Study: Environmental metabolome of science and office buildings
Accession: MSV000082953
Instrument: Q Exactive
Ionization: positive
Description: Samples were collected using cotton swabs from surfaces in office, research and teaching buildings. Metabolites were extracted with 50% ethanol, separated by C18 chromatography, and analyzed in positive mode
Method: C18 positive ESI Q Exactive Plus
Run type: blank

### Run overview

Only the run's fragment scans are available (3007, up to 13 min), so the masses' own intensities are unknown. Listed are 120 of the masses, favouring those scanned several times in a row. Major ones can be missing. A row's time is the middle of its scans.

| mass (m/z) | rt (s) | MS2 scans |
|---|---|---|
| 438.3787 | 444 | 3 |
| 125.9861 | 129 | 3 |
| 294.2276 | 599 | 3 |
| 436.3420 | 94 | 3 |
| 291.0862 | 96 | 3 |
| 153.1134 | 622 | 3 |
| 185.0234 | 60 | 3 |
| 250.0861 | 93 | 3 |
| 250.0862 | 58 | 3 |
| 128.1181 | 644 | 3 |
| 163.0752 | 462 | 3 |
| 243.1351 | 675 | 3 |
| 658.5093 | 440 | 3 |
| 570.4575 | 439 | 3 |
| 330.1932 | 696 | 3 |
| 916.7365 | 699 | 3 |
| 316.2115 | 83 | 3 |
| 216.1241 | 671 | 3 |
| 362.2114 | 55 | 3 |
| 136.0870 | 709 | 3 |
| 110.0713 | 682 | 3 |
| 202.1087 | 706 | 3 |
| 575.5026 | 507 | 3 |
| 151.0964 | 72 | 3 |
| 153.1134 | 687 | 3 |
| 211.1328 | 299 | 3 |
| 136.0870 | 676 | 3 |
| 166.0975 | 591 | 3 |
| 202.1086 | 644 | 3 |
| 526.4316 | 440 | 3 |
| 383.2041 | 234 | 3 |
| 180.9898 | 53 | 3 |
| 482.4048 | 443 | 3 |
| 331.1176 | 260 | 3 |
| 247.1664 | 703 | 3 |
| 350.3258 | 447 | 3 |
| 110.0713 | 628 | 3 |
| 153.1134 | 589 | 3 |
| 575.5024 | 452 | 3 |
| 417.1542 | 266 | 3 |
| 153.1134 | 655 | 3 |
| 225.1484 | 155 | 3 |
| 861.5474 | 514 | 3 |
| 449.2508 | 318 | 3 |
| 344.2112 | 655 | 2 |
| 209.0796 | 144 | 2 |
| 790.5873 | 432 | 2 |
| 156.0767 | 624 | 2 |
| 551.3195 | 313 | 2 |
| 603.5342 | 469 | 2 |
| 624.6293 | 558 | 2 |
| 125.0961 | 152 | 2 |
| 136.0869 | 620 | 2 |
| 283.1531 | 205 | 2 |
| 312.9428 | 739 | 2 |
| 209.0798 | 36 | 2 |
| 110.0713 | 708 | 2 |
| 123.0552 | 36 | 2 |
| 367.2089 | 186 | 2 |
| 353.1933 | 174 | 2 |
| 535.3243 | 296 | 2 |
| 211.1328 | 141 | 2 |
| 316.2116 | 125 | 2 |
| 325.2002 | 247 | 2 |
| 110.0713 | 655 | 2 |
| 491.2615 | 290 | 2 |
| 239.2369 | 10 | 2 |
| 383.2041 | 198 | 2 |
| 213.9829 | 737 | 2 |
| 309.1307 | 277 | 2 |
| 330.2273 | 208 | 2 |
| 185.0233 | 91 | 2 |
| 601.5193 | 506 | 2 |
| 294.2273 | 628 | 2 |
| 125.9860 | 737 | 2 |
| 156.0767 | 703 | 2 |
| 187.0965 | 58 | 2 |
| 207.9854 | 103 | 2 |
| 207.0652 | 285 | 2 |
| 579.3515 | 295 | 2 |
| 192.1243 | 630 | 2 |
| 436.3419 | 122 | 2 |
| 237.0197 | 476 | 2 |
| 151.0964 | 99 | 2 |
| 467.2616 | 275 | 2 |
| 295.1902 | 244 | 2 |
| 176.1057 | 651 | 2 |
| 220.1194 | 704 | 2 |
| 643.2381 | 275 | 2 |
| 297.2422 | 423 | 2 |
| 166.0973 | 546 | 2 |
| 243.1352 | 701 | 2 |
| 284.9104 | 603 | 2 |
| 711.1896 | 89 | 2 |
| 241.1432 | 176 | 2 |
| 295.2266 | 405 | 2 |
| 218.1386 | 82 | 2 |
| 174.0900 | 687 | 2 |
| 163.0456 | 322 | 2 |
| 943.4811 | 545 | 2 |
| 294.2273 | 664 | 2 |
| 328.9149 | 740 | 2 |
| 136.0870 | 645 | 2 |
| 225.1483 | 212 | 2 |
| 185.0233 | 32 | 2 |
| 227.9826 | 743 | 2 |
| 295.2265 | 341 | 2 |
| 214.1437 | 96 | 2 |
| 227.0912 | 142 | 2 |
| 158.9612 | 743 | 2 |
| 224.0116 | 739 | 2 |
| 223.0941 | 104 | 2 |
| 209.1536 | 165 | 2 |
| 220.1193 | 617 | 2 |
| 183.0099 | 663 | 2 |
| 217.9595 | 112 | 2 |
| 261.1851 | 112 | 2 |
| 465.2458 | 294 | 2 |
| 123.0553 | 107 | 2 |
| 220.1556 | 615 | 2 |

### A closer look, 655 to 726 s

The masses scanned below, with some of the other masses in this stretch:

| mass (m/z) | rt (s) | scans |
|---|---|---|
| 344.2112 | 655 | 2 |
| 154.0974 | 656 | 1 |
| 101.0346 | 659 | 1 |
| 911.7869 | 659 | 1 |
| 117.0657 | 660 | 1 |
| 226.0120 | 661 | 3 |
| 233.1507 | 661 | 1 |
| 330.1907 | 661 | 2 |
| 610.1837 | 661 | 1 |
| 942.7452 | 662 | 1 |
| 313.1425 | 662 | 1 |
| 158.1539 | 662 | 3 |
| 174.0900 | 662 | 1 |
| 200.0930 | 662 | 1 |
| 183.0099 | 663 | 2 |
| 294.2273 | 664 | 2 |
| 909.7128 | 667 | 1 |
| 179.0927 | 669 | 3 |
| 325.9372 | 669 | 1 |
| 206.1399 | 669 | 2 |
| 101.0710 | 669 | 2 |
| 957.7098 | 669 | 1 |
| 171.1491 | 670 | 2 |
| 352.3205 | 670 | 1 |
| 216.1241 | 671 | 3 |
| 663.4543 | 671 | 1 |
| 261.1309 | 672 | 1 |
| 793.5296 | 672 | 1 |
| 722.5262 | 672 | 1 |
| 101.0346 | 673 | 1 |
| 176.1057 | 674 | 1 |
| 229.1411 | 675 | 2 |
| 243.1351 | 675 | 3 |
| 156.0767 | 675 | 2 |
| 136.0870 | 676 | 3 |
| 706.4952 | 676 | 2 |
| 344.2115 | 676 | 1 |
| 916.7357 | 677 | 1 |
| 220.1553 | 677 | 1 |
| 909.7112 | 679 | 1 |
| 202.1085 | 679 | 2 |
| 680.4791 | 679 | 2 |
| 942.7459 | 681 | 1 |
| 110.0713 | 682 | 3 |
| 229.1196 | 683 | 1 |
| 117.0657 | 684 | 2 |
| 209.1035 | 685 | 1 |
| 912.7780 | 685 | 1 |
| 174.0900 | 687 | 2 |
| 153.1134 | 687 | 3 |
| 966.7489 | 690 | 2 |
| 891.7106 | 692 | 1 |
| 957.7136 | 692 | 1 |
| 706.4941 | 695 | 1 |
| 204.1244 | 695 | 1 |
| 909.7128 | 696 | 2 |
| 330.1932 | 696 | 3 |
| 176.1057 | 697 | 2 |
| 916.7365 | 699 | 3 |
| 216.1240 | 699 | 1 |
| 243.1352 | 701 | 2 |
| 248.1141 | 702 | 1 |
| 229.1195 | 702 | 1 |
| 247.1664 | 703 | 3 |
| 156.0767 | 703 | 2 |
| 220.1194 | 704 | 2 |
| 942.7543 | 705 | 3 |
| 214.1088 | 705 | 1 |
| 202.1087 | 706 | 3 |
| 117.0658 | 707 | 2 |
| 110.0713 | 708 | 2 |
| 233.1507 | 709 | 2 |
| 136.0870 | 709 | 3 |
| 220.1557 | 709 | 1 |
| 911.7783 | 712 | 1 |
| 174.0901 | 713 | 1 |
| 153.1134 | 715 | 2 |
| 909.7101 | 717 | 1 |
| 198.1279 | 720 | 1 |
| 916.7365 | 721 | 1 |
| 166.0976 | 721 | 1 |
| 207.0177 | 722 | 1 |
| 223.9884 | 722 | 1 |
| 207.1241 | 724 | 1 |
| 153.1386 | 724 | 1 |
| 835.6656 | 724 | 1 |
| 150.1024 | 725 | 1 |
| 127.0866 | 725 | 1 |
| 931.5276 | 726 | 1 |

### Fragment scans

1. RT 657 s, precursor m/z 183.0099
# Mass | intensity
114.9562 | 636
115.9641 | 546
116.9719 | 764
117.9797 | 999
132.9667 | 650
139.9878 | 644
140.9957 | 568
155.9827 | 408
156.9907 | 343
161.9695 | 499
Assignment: Likely inorganic or metal-containing ion.

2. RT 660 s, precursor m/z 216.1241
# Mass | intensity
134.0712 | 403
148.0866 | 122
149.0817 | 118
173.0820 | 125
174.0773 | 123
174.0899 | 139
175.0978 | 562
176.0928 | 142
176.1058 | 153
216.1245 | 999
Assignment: Composition C11H14N5+; not identified further. This scan alone may not settle the call.
Annotated peaks:
  134.0712: C7H8N3+ (loss of C4H6N2)
  148.0866: C8H10N3+ (loss of C3H4N2)
  149.0817: C7H9N4+ (loss of C4H5N)
  173.0820: C9H9N4+ (loss of C2H5N)
  174.0773: C8H8N5+ (loss of C3H6)
  174.0899: C9H10N4+•
  175.0978: C9H11N4+ (loss of C2H3N)
  176.0928: C8H10N5+ (loss of C3H4)
  176.1058: C9H12N4+•
  216.1245: precursor

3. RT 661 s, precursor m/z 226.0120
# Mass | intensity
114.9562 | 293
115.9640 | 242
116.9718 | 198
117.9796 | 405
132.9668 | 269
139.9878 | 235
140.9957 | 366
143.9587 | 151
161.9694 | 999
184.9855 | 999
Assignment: Likely inorganic or metal-containing ion.

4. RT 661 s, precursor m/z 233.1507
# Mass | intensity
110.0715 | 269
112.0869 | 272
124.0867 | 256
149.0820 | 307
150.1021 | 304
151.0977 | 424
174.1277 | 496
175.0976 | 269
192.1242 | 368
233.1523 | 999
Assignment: Composition C11H17N6+; not identified further. This ion alone may not settle the call.
Annotated peaks:
  110.0715: C5H8N3+
  112.0869: C5H10N3+
  124.0867: C6H10N3+
  149.0820: C7H9N4+ (loss of C4H8N2)
  150.1021: C8H12N3+ (loss of C3H5N3)
  151.0977: C7H11N4+ (loss of C4H6N2)
  175.0976: C9H11N4+ (loss of C2H6N2)
  192.1242: C9H14N5+ (loss of C2H3N)
  233.1523: precursor

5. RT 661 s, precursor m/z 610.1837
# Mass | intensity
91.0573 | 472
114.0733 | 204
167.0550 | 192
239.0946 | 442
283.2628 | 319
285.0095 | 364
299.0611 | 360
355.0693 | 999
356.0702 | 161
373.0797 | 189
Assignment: Likely siloxane background ion.

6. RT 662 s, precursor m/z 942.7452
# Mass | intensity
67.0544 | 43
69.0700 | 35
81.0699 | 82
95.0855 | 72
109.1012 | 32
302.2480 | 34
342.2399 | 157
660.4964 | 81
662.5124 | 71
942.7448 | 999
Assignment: Small ions: 109.1012 C8H13+, 95.0855 C7H11+, 81.0699 C6H9+, 69.0700 C5H9+, 67.0544 C5H7+.

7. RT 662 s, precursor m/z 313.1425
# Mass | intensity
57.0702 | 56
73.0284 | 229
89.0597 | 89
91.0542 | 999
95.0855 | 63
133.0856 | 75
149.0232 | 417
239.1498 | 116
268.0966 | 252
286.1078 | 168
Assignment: [M+H]+ of C19H20O4; a weak lead is Benzyl butyl phthalate, CCCCOC(=O)c1ccccc1C(=O)OCc1ccccc1 or something close to it. Class: Benzene and substituted derivatives.
Annotated peaks:
  57.0702: C4H9+
  73.0284: C3H5O2+
  91.0542: C7H7+
  95.0855: C7H11+
  149.0232: C8H5O3+

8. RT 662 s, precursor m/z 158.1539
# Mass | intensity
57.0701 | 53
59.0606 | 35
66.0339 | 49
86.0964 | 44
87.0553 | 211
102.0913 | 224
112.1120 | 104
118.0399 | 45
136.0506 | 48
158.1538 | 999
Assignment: Ion C9H20NO+, likely [M+H]+ of C9H19NO; structure open.

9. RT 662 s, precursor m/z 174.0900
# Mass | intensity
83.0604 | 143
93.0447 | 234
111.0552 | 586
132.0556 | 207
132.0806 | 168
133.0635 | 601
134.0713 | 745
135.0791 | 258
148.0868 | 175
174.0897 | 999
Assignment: Neutral losses: C2H2O to 132.0806. Small ions: 134.0713 C7H8N3+, 132.0806 C9H10N+, 132.0556 C7H6N3+.

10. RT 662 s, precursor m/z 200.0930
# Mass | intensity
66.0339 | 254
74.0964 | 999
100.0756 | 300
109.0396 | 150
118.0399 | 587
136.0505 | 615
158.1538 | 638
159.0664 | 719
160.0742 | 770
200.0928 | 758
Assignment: Ion formula probably C10H10N5+.

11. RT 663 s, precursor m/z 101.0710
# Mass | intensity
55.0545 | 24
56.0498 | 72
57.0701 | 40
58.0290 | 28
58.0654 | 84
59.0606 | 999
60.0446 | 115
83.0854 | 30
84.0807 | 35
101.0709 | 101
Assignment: Ion C4H9N2O+, likely [M+H]+ of C4H8N2O; structure open.
Annotated peaks:
  56.0498: C3H6N+ (loss of CH3NO)
  58.0654: C3H8N+ (loss of HNCO)
  59.0606: C2H7N2+ (loss of C2H2O)
  60.0446: C2H6NO+ (loss of C2H3N)
  101.0709: precursor

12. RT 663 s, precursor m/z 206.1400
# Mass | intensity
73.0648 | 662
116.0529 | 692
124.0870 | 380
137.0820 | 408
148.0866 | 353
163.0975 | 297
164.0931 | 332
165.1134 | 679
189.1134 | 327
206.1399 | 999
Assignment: Ion formula probably C10H16N5+. This scan alone may not settle the call.
Annotated peaks:
  124.0870: C6H10N3+ (loss of C4H6N2)
  137.0820: C6H9N4+ (loss of C4H7N)
  148.0866: C8H10N3+ (loss of C2H6N2)
  163.0975: C8H11N4+ (loss of C2H5N)
  164.0931: C7H10N5+ (loss of C3H6)
  165.1134: C8H13N4+ (loss of C2H3N)
  189.1134: C10H13N4+ (loss of NH3)
  206.1399: precursor

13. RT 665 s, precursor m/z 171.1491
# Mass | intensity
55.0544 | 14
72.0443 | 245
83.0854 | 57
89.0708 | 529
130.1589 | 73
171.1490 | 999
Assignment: [M+H]+ of C9H18N2O; best candidate, uncertain: 3-Cyclohexyl-1,1-dimethylurea, CN(C)C(=O)NC1CCCCC1.
Annotated peaks:
  72.0443: C3H6NO+ (loss of C6H13N)
  83.0854: C6H11+ (loss of C3H8N2O)
  89.0708: C3H9N2O+ (loss of C6H10)
  171.1490: precursor
Chance of each structure for C9H18N2O [M+H]+:
  3-Cyclohexyl-1,1-dimethylurea, CN(C)C(=O)NC1CCCCC1, p=53%
  none of these, p=47%

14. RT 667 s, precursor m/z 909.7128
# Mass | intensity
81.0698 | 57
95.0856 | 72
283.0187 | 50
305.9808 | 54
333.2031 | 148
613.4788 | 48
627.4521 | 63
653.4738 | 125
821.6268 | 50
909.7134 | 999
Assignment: Small ions: 95.0856 C7H11+, 81.0698 C6H9+.

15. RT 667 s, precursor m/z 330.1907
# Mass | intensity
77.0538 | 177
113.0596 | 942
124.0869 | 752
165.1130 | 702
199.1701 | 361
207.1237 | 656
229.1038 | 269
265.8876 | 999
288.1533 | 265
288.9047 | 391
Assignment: Small ions: 124.0869 C6H10N3+, 113.0596 C6H9O2+.

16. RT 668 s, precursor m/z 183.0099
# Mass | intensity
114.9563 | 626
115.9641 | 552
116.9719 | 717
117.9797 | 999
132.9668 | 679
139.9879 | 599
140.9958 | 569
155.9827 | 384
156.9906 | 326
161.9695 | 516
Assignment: Likely inorganic or metal-containing ion.

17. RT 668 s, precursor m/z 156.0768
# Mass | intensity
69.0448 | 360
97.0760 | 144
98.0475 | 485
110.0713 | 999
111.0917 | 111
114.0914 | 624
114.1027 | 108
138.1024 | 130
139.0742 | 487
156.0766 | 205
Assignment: [M+H]+ of C6H9N3O2; best candidate, uncertain: histidine, NC(Cc1c[nH]cn1)C(=O)O.
Annotated peaks:
  69.0448: C3H5N2+ (loss of C3H5NO2)
  97.0760: C5H9N2+ (loss of CHNO2)
  110.0713: C5H8N3+ (loss of CH2O2)
  139.0742: C6H9N3O+•
  156.0766: precursor
Chance of each structure for C6H9N3O2 [M+H]+:
  histidine, NC(Cc1c[nH]cn1)C(=O)O, p=57%
  none of these, p=43%

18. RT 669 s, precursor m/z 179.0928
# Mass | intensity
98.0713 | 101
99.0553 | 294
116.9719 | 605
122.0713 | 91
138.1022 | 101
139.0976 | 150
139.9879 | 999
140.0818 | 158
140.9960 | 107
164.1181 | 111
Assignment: Composition C8H11N4O+; not identified further. This scan alone may not settle the call. Much of the strong signal is not assigned to this ion.

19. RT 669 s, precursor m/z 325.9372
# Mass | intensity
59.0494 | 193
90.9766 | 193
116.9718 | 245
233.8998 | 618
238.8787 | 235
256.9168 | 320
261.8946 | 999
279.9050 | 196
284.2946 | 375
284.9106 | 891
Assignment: Likely inorganic or metal-containing ion.

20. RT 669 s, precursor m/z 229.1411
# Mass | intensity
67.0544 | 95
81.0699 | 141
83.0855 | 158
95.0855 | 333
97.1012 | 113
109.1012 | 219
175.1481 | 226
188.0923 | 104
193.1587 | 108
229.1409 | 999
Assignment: No annotation.

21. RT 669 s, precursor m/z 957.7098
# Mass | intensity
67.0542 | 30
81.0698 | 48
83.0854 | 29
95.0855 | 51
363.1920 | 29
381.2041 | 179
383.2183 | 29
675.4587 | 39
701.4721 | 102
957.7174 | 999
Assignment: Small ions: 95.0855 C7H11+, 83.0854 C6H11+, 81.0698 C6H9+, 67.0542 C5H7+.

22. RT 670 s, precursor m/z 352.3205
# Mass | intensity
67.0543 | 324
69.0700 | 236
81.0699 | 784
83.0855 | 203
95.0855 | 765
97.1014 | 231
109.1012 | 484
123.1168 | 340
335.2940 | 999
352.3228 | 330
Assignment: Tentatively the lipid FA 22:3 (C22H38O2, [M+NH4]+).
Annotated peaks:
  67.0543: C5H7+
  69.0700: C5H9+
  81.0699: C6H9+
  83.0855: C6H11+
  95.0855: C7H11+
  97.1014: C7H13+
  109.1012: C8H13+
  123.1168: C9H15+
  335.2940: C22H39O2+ (loss of NH3)
  352.3228: precursor

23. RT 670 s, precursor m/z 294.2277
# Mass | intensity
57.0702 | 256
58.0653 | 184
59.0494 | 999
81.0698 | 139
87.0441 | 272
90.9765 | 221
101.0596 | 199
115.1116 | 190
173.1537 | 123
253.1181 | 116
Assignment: Ion C14H32NO5+, likely [M+NH4]+ of C14H28O5; structure open.
Annotated peaks:
  57.0702: C4H9+
  59.0494: C3H7O+
  81.0698: C6H9+
  87.0441: C4H7O2+
  101.0596: C5H9O2+
  115.1116: C7H15O+
  173.1537: C10H21O2+

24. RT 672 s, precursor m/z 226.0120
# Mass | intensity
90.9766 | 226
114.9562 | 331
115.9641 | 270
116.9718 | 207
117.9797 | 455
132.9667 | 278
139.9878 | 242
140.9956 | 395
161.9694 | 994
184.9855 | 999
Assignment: Likely inorganic or metal-containing ion.

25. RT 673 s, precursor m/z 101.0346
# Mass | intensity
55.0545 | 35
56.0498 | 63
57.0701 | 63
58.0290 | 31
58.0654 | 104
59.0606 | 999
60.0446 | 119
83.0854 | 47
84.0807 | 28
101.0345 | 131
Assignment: Ion C3H5N2O2+, likely [M+H]+ of C3H4N2O2; structure open. Much of the strong signal is not assigned to this ion.

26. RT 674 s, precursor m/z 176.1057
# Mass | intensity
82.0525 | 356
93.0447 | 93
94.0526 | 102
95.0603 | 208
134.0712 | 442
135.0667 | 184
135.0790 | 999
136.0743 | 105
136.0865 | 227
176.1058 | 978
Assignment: Small ions: 136.0865 C7H10N3+, 135.0667 C6H7N4+, 134.0712 C7H8N3+.

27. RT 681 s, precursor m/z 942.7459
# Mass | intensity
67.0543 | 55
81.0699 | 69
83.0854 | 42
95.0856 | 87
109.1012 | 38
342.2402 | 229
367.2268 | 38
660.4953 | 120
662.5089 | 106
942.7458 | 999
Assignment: Small ions: 109.1012 C8H13+, 95.0856 C7H11+, 83.0854 C6H11+, 81.0699 C6H9+, 67.0543 C5H7+.

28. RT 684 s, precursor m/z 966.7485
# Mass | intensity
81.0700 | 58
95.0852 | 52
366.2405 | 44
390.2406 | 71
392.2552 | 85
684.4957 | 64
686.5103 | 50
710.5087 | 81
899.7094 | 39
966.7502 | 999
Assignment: Small ions: 95.0852 C7H11+, 81.0700 C6H9+.

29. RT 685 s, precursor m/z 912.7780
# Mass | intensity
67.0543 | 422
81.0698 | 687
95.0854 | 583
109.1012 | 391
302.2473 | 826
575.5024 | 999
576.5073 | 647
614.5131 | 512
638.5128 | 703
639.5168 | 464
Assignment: Small ions: 109.1012 C8H13+, 95.0854 C7H11+, 81.0698 C6H9+, 67.0543 C5H7+.

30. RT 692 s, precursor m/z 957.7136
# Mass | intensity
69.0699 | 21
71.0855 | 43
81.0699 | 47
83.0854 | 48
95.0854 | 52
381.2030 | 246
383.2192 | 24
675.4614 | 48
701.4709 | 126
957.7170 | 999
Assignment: Small ions: 95.0854 C7H11+, 83.0854 C6H11+, 81.0699 C6H9+, 71.0855 C5H11+, 69.0699 C5H9+.

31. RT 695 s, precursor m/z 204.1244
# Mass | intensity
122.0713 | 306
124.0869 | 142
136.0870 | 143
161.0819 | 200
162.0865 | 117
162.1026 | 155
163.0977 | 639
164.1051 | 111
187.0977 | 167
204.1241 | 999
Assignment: Composition C10H14N5+; not identified further.
Annotated peaks:
  122.0713: C6H8N3+ (loss of C4H6N2)
  124.0869: C6H10N3+ (loss of C4H4N2)
  136.0870: C7H10N3+ (loss of C3H4N2)
  161.0819: C8H9N4+ (loss of C2H5N)
  162.1026: C9H12N3+ (loss of CH2N2)
  163.0977: C8H11N4+ (loss of C2H3N)
  164.1051: C8H12N4+•
  187.0977: C10H11N4+ (loss of NH3)
  204.1241: precursor

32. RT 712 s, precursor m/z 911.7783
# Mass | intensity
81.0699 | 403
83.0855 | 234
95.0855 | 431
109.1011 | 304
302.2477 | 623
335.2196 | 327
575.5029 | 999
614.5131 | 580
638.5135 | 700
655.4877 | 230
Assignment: Ion formula probably C57H103N2O6+. This ion alone may not settle the call.
Annotated peaks:
  81.0699: C6H9+
  83.0855: C6H11+
  95.0855: C7H11+
  109.1011: C8H13+
  302.2477: C20H32NO+
  575.5029: C37H67O4+
  614.5131: C39H68NO4+
  638.5135: C41H68NO4+

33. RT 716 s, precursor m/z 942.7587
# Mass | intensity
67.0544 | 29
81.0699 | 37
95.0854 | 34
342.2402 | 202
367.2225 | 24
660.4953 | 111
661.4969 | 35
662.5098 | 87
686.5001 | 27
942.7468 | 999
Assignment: Small ions: 95.0854 C7H11+, 81.0699 C6H9+, 67.0544 C5H7+.

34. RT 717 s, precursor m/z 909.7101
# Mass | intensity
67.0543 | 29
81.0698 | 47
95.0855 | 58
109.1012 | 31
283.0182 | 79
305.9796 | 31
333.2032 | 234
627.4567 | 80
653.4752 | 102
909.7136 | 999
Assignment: Small ions: 109.1012 C8H13+, 95.0855 C7H11+, 81.0698 C6H9+, 67.0543 C5H7+.

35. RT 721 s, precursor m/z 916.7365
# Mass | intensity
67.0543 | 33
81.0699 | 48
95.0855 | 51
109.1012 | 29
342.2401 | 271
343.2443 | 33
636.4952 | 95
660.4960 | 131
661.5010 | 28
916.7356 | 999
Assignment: Ion formula probably C57H99NNaO6+.
Annotated peaks:
  67.0543: C5H7+
  81.0699: C6H9+
  95.0855: C7H11+
  109.1012: C8H13+
  342.2401: C20H33NNaO2+
  636.4952: C39H67NNaO4+
  660.4960: C41H67NNaO4+
  916.7356: precursor

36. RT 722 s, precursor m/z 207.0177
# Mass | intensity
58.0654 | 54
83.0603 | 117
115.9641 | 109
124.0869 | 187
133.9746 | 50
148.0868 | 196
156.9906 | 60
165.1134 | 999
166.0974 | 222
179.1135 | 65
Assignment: Small ions: 83.0603 C4H7N2+, 58.0654 C3H8N+.

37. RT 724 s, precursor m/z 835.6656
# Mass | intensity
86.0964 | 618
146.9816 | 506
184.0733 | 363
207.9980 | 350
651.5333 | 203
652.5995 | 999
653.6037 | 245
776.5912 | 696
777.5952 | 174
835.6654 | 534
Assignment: Likely the lipid SM 42:2;O2 (C47H93N2O6P, [M+Na]+).
Annotated peaks:
  86.0964: C5H12N+
  146.9816: C2H5NaO4P+
  207.9980: C3H8NNaO6P+
  652.5995: C42H79NNaO2+
  776.5912: C44H84NNaO6P+ (loss of C3H9N)
  835.6654: precursor

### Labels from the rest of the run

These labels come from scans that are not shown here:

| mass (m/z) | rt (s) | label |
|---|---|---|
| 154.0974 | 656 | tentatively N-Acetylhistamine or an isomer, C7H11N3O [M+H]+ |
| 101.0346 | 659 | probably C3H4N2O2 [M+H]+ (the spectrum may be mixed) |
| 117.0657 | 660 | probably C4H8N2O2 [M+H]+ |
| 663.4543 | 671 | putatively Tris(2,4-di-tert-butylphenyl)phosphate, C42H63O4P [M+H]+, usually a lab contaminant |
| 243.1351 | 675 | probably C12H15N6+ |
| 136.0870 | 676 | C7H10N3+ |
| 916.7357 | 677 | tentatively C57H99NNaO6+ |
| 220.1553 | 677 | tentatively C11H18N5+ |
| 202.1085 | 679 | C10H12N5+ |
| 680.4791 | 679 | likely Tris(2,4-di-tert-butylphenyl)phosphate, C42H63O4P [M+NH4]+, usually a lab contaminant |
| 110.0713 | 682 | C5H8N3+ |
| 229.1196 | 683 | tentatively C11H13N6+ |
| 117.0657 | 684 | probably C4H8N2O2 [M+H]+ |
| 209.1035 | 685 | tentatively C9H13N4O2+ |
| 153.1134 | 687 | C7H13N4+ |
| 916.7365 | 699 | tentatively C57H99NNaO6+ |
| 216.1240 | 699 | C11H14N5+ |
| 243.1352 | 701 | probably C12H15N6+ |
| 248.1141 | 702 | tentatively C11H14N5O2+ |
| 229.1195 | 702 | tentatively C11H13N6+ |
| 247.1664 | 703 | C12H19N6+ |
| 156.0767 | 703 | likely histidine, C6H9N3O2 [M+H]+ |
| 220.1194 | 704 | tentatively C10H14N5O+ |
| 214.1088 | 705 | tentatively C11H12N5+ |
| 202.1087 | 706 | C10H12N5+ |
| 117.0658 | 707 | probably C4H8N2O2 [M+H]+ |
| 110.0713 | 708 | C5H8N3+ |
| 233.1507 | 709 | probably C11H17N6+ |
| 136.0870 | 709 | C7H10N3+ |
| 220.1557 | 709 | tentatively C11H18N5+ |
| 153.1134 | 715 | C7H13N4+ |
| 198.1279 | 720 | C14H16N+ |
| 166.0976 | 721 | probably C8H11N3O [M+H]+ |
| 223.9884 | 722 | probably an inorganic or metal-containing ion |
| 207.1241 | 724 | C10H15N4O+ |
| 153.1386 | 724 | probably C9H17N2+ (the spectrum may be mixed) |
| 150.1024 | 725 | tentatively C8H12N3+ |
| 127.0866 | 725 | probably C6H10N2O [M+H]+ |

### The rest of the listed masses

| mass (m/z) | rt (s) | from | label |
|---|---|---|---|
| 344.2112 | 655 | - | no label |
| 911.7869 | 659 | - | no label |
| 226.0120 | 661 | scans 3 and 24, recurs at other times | probably an inorganic or metal-containing ion (perhaps background, or a peak's tail) |
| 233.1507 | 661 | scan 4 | probably C11H17N6+ |
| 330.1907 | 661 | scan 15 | no label |
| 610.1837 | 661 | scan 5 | probably a siloxane background ion |
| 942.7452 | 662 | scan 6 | no label |
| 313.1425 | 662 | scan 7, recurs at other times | tentatively Benzyl butyl phthalate or an isomer, C19H20O4 [M+H]+, usually a lab contaminant (perhaps background, or a peak's tail) |
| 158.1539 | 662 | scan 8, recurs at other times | probably C9H19NO [M+H]+ (perhaps background, or a peak's tail) |
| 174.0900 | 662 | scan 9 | no label |
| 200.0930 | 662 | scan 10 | tentatively C10H10N5+ |
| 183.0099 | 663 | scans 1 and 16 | probably an inorganic or metal-containing ion |
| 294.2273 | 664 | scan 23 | probably C14H28O5 [M+NH4]+ |
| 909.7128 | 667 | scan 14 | no label |
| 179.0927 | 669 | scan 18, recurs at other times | probably C8H11N4O+ (the spectrum may be mixed) (perhaps background, or a peak's tail) |
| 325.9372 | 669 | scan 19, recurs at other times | probably an inorganic or metal-containing ion (perhaps background, or a peak's tail) |
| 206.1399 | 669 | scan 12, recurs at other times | tentatively C10H16N5+ (perhaps background, or a peak's tail) |
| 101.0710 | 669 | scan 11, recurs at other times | probably C4H8N2O [M+H]+ (perhaps background, or a peak's tail) |
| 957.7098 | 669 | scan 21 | no label |
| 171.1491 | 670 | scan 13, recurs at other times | tentatively 3-Cyclohexyl-1,1-dimethylurea, C9H18N2O [M+H]+ (perhaps background, or a peak's tail) |
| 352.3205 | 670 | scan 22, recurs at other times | tentatively FA 22:3, C22H38O2 [M+NH4]+ (perhaps background, or a peak's tail) |
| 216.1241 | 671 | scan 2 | probably C11H14N5+ |
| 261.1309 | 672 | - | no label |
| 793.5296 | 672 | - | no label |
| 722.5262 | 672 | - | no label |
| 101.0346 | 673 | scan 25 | probably C3H4N2O2 [M+H]+ (the spectrum may be mixed) |
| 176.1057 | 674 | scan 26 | no label |
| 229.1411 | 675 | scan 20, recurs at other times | no label (perhaps background, or a peak's tail) |
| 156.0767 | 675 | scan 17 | tentatively histidine, C6H9N3O2 [M+H]+ |
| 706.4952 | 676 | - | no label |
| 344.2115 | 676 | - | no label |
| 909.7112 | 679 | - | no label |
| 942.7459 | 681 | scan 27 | no label |
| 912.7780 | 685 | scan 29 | no label |
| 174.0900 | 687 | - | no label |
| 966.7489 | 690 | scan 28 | no label |
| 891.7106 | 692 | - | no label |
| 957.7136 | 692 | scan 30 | no label |
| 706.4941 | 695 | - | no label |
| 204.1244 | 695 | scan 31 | C10H14N5+ |
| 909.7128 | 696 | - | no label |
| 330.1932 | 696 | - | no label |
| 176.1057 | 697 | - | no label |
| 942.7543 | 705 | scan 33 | no label |
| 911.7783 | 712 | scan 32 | tentatively C57H103N2O6+ |
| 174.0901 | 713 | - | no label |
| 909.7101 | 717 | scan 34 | no label |
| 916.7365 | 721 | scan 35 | tentatively C57H99NNaO6+ |
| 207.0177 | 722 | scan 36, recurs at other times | no label (perhaps background, or a peak's tail) |
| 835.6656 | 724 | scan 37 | likely SM 42:2;O2, C47H93N2O6P [M+Na]+ |
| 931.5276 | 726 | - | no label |